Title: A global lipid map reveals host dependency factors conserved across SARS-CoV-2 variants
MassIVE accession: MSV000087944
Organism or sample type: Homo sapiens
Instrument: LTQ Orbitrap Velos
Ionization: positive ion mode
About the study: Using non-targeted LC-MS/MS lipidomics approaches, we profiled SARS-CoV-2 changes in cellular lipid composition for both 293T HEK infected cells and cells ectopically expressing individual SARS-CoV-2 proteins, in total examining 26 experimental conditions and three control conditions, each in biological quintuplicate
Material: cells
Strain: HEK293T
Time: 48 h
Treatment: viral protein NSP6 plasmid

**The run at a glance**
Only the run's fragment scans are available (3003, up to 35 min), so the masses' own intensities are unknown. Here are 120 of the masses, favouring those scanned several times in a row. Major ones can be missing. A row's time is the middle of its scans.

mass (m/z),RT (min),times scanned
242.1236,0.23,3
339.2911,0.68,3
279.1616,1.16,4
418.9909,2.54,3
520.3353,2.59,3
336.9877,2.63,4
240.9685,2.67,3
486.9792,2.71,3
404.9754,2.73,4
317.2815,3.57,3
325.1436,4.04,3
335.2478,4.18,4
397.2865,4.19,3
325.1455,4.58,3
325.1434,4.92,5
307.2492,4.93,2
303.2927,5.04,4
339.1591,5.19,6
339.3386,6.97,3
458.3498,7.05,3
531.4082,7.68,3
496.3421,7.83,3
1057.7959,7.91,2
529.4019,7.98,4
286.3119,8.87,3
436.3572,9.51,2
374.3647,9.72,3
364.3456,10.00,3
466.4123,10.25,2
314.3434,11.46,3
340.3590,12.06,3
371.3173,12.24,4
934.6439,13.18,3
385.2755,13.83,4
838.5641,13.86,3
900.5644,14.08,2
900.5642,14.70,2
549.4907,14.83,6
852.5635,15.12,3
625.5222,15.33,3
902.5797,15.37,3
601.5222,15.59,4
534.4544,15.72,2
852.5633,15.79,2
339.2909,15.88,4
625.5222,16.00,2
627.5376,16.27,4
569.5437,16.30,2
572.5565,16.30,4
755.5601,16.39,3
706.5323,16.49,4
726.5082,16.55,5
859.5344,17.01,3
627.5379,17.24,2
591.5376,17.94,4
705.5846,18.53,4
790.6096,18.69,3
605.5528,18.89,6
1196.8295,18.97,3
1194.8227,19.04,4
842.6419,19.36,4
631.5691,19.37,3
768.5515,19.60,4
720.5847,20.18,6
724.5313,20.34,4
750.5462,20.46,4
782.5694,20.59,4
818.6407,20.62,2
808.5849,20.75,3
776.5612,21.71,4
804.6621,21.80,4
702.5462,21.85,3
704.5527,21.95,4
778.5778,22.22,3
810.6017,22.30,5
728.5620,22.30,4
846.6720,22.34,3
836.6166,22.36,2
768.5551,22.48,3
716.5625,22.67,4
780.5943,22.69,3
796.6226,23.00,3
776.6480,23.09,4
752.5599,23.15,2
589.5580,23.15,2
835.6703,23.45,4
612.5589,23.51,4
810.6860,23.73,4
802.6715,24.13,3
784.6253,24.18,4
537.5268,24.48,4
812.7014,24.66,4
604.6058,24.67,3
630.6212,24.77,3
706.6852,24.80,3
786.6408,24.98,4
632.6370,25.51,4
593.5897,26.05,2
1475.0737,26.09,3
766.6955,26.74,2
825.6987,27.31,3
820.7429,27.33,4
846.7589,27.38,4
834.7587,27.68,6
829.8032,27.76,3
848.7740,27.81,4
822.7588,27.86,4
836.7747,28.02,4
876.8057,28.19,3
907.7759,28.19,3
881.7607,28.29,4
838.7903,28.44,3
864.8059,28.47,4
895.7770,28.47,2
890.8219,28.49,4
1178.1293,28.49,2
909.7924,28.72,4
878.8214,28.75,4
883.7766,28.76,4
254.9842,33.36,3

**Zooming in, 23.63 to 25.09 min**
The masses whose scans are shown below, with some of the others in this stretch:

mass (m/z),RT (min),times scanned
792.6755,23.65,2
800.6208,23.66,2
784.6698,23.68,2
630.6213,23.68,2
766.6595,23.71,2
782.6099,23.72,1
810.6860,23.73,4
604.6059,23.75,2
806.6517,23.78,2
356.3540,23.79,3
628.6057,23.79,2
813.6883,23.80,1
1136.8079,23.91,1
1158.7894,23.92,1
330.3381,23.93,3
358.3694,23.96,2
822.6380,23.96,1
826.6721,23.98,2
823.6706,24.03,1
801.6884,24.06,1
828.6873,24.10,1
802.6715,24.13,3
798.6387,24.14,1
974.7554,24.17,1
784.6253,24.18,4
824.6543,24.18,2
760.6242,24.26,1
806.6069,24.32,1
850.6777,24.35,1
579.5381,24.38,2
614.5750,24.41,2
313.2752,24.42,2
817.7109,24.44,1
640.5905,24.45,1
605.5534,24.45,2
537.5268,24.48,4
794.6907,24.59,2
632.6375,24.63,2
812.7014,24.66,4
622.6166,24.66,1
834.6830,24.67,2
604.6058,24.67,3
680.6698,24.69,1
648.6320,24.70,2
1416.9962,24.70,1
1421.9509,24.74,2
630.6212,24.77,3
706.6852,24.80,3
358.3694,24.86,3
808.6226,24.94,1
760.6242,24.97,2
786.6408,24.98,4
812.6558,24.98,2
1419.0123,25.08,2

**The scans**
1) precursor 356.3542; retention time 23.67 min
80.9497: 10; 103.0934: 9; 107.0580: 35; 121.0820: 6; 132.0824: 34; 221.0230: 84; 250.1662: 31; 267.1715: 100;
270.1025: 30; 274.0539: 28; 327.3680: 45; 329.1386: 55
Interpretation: Ion formula C22H46NO2+; adduct and structure open. Some main peaks are unassigned, so the spectrum may be mixed.

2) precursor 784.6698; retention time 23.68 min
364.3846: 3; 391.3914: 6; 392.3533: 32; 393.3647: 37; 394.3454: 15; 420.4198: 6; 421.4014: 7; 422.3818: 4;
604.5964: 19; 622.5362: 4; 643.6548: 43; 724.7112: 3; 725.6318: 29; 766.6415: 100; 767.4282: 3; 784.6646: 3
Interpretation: Ion formula probably C46H90NO8+.

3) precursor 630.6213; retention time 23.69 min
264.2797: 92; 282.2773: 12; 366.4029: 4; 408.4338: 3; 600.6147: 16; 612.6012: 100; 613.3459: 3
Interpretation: Ion formula C42H80NO2+; adduct and structure open. A better scan would help confirm this.

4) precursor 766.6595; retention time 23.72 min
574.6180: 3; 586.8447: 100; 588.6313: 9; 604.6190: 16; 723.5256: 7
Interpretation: Ion formula C46H88NO7+; adduct and structure open. A better scan would help confirm this. Some main peaks are unassigned, so the spectrum may be mixed.

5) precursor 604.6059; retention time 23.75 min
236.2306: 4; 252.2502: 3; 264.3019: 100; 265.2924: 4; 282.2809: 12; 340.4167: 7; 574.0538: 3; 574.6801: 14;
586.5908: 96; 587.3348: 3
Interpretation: Ion formula C40H78NO2+; adduct and structure open. A better scan would help confirm this. Some main peaks are unassigned, so the spectrum may be mixed.

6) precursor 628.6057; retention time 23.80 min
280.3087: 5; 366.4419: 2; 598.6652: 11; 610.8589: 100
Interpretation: Ion formula C42H78NO2+; adduct and structure open. A better scan would help confirm this. Some main peaks are unassigned, so the spectrum may be mixed.

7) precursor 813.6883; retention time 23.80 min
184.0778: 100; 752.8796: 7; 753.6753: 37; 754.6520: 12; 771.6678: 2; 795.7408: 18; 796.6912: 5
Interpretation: Probably SM 42:2;O2, C47H93N2O6P, as [M+H]+. Estimated probability 0.85.
Peaks: 754.6520 C45H89NO5P+ (C2H5NO lost)

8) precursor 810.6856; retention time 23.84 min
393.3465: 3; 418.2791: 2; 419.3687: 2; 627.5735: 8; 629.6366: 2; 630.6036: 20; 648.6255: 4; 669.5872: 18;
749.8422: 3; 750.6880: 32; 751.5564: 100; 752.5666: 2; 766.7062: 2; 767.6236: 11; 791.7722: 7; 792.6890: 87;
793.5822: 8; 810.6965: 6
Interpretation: Ion formula probably C48H92NO8+. Some main peaks are unassigned, so the spectrum may be mixed.

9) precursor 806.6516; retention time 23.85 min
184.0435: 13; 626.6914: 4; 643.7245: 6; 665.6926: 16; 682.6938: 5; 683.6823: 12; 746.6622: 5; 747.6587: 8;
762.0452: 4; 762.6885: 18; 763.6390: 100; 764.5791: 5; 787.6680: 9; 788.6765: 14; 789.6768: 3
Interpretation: Ion formula probably C46H89NNaO8+. Another ion of the same compound would help confirm this.

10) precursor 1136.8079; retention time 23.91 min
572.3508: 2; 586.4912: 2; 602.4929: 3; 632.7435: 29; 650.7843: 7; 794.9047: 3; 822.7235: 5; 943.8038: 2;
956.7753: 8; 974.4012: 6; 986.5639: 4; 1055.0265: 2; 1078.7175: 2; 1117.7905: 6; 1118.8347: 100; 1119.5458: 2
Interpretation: Ion formula probably C60H114NO18+. A better scan would help confirm this. Some main peaks are unassigned, so the spectrum may be mixed.

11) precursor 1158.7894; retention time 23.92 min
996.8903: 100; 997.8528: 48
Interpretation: Ion formula probably C60H113NNaO18+. Another ion of the same compound would help confirm this.

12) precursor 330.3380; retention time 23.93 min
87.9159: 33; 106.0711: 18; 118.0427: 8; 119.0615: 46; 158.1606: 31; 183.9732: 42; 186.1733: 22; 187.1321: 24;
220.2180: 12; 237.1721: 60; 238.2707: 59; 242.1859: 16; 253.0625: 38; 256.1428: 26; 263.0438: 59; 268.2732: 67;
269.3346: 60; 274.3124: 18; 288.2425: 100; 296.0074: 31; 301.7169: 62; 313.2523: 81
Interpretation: Ion formula probably C20H44NO2+. Some main peaks are unassigned, so the spectrum may be mixed.

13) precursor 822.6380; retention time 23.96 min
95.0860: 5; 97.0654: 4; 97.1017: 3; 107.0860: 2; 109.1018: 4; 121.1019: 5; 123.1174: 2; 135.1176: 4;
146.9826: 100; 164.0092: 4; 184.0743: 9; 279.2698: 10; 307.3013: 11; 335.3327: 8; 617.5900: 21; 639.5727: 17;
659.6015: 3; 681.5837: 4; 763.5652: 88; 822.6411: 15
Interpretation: C46H90NNaO7P+; most likely C46H90NO7P as [M+Na]+. No structure assigned. Estimated probability 0.74. Likely class: Glycerophospholipids.
Peaks: 95.0860 C7H11+; 109.1018 C8H13+; 121.1019 C9H13+; 146.9826 C2H5NaO4P+; 279.2698 C19H35O+; 307.3013 C21H39O+; 335.3327 C23H43O+; 763.5652 C43H81NaO7P+ (C3H9N lost); 822.6411 C46H90NNaO7P+ precursor

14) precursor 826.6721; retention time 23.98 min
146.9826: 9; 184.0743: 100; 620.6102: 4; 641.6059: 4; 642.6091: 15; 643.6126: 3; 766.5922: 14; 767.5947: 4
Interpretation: C48H93NO7P+; most likely C48H92NO7P as [M+H]+. No structure assigned. Estimated probability 0.89. Likely class: Glycerophospholipids.
Peaks: 184.0743 C5H15NO4P+; 641.6059 C47H77+; 766.5922 C45H83O7P+•

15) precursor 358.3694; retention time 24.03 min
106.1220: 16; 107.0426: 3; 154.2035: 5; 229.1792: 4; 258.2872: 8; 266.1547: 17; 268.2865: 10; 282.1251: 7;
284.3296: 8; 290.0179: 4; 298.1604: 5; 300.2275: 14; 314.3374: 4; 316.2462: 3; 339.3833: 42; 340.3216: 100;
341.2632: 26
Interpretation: Ion formula probably C22H48NO2+.

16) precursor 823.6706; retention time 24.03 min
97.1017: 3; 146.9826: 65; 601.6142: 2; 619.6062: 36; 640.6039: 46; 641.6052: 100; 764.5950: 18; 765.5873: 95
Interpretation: Tentatively the lipid SM 41:1;O2 (C46H93N2O6P, [M+Na]+). A better scan would help confirm this. Estimated probability 0.53.
Peaks: 146.9826 C2H5NaO4P+; 640.6039 C41H79NNaO2+ (C5H14NO4P lost); 764.5950 C43H84NNaO6P+ (C3H9N lost)

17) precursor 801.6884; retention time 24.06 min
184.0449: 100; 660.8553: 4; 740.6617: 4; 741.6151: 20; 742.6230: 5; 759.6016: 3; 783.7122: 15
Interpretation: Comes out with scan 16, and the two masses fit one molecule, C46H93N2O6P, as [M+Na]+ there and [M+H]+ here. Probably SM 41:1;O2, C46H93N2O6P, as [M+H]+. A better scan would help confirm this. Estimated probability 0.81.

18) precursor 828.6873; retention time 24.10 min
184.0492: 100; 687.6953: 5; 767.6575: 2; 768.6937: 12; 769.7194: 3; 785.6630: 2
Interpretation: Ion formula probably C48H95NO7P+. A better scan would help confirm this.

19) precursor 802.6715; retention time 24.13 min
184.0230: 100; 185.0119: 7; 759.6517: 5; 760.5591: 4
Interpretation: Ion formula probably C46H93NO7P+. A better scan would help confirm this.

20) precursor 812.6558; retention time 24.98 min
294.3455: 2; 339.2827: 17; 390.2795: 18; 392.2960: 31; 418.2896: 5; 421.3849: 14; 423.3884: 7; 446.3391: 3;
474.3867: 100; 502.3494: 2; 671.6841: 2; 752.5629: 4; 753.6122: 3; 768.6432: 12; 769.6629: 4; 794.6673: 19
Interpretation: Tentatively the lipid PE 42:1 (C47H92NO8P, [M+H-H2O]+). Estimated probability 0.57.
Peaks: 390.2795 C20H41NO4P+; 421.3849 C31H49+

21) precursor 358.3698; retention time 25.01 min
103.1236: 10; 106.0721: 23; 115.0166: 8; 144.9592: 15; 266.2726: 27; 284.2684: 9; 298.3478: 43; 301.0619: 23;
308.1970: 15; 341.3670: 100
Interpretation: C22H48NO2+; most likely C22H47NO2 as [M+H]+. No structure assigned. Estimated probability 0.74.
Peaks: 298.3478 C20H44N+ (C2H4O2 lost)
Ranked candidates: Butyl stearate, CCCCCCCCCCCCCCCCCC(=O)OCCCC as [M+NH4]+: 0.14; 1-[ethyl(octadecyl)amino]ethane-1,1-diol, CCCCCCCCCCCCCCCCCCN(CC)C(C)(O)O as [M+H]+: 0.03; behenic-acid, CCCCCCCCCCCCCCCCCCCCCC(=O)O as [M+NH4]+: 0.03; other: 0.80

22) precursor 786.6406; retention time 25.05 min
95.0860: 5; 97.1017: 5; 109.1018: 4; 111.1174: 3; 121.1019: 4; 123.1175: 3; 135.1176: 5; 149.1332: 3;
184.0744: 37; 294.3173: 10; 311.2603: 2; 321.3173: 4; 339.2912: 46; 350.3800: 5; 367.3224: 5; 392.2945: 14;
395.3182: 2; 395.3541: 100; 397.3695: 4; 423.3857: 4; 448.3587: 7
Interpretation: Tentatively the lipid PE O-40:2 (C45H88NO7P, [M+H]+). Estimated probability 0.62.
Peaks: 95.0860 C7H11+; 97.1017 C7H13+; 135.1176 C10H15+; 184.0744 C5H15NO4P+; 294.3173 C20H40N+; 339.2912 C21H39O3+; 350.3800 C24H48N+; 367.3224 C23H43O3+; 392.2945 C20H43NO4P+; 395.3541 C25H47O3+; 423.3857 C27H51O3+; 448.3587 C24H51NO4P+

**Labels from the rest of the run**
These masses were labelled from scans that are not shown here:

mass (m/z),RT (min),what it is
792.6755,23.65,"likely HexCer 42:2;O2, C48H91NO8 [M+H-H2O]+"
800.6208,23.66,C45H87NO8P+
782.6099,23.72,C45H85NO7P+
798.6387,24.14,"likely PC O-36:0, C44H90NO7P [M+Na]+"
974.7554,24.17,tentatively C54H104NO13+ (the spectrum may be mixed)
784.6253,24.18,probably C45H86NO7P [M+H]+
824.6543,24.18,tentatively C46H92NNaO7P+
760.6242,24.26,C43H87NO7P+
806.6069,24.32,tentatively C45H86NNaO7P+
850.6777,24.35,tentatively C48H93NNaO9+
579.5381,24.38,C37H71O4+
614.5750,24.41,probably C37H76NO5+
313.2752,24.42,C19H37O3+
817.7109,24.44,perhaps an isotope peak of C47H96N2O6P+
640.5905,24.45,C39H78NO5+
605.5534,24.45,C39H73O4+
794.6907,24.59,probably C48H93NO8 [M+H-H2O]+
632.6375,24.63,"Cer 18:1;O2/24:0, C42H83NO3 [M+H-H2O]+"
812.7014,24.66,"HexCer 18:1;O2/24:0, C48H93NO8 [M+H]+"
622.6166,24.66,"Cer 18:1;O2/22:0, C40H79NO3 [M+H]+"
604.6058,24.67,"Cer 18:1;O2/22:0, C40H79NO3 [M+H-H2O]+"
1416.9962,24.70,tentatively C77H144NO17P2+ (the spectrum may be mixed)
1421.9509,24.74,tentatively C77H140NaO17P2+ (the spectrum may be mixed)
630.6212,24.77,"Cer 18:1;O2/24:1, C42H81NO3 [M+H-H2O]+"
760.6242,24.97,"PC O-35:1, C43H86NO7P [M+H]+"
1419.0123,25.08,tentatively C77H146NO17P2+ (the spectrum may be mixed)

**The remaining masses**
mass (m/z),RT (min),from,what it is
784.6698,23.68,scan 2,tentatively C46H90NO8+
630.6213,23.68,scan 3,probably C42H80NO2+
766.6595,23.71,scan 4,probably C46H88NO7+ (the spectrum may be mixed)
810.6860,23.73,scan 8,tentatively C48H92NO8+ (the spectrum may be mixed)
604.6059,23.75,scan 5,probably C40H78NO2+ (the spectrum may be mixed)
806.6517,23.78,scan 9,tentatively C46H89NNaO8+
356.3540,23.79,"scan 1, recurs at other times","probably C22H46NO2+ (the spectrum may be mixed) (perhaps background, or a peak's tail)"
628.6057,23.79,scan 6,probably C42H78NO2+ (the spectrum may be mixed)
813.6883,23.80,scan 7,"likely SM 42:2;O2, C47H93N2O6P [M+H]+"
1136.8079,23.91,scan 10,tentatively C60H114NO18+ (the spectrum may be mixed)
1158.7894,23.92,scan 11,tentatively C60H113NNaO18+
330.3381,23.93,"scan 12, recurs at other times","tentatively C20H44NO2+ (the spectrum may be mixed) (perhaps background, or a peak's tail)"
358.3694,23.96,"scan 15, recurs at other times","tentatively C22H48NO2+ (perhaps background, or a peak's tail)"
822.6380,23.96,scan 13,probably C46H90NO7P [M+Na]+
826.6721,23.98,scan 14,probably C48H92NO7P [M+H]+
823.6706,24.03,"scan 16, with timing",probably [M+Na]+ of the molecule that gives 801.6884 (likely SM 41:1;O2)
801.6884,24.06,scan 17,"likely SM 41:1;O2, C46H93N2O6P [M+H]+"
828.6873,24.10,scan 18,tentatively C48H95NO7P+
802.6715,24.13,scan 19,tentatively C46H93NO7P+
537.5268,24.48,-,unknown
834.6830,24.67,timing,probably [M+Na]+ of the molecule that gives 812.7014 (HexCer 18:1;O2/24:0)
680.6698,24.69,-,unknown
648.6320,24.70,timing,probably [M+H]+ of the molecule that gives 630.6212 (Cer 18:1;O2/24:1)
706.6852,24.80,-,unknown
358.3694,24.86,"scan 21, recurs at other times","probably C22H47NO2 [M+H]+ (perhaps background, or a peak's tail)"
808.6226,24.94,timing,probably [M+Na]+ of the molecule that gives 786.6408 (tentatively PE O-40:2)
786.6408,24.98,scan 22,"tentatively PE O-40:2, C45H88NO7P [M+H]+"
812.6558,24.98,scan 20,"tentatively PE 42:1, C47H92NO8P [M+H-H2O]+"

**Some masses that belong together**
- At 24.06 min, 2 masses probably come from one molecule, likely SM 41:1;O2 (C46H93N2O6P): 801.6884 [M+H]+ and 823.6706 [M+Na]+.
- At 24.66 min, 2 masses probably come from one molecule, HexCer 18:1;O2/24:0 (C48H93NO8): 812.7014 [M+H]+ and 834.6830 [M+Na]+.
- At 24.77 min, 2 masses probably come from one molecule, Cer 18:1;O2/24:1 (C42H81NO3): 630.6212 [M+H-H2O]+ and 648.6320 [M+H]+.
- At 24.98 min, 2 masses probably come from one molecule, tentatively PE O-40:2 (C45H88NO7P): 786.6408 [M+H]+ and 808.6226 [M+Na]+.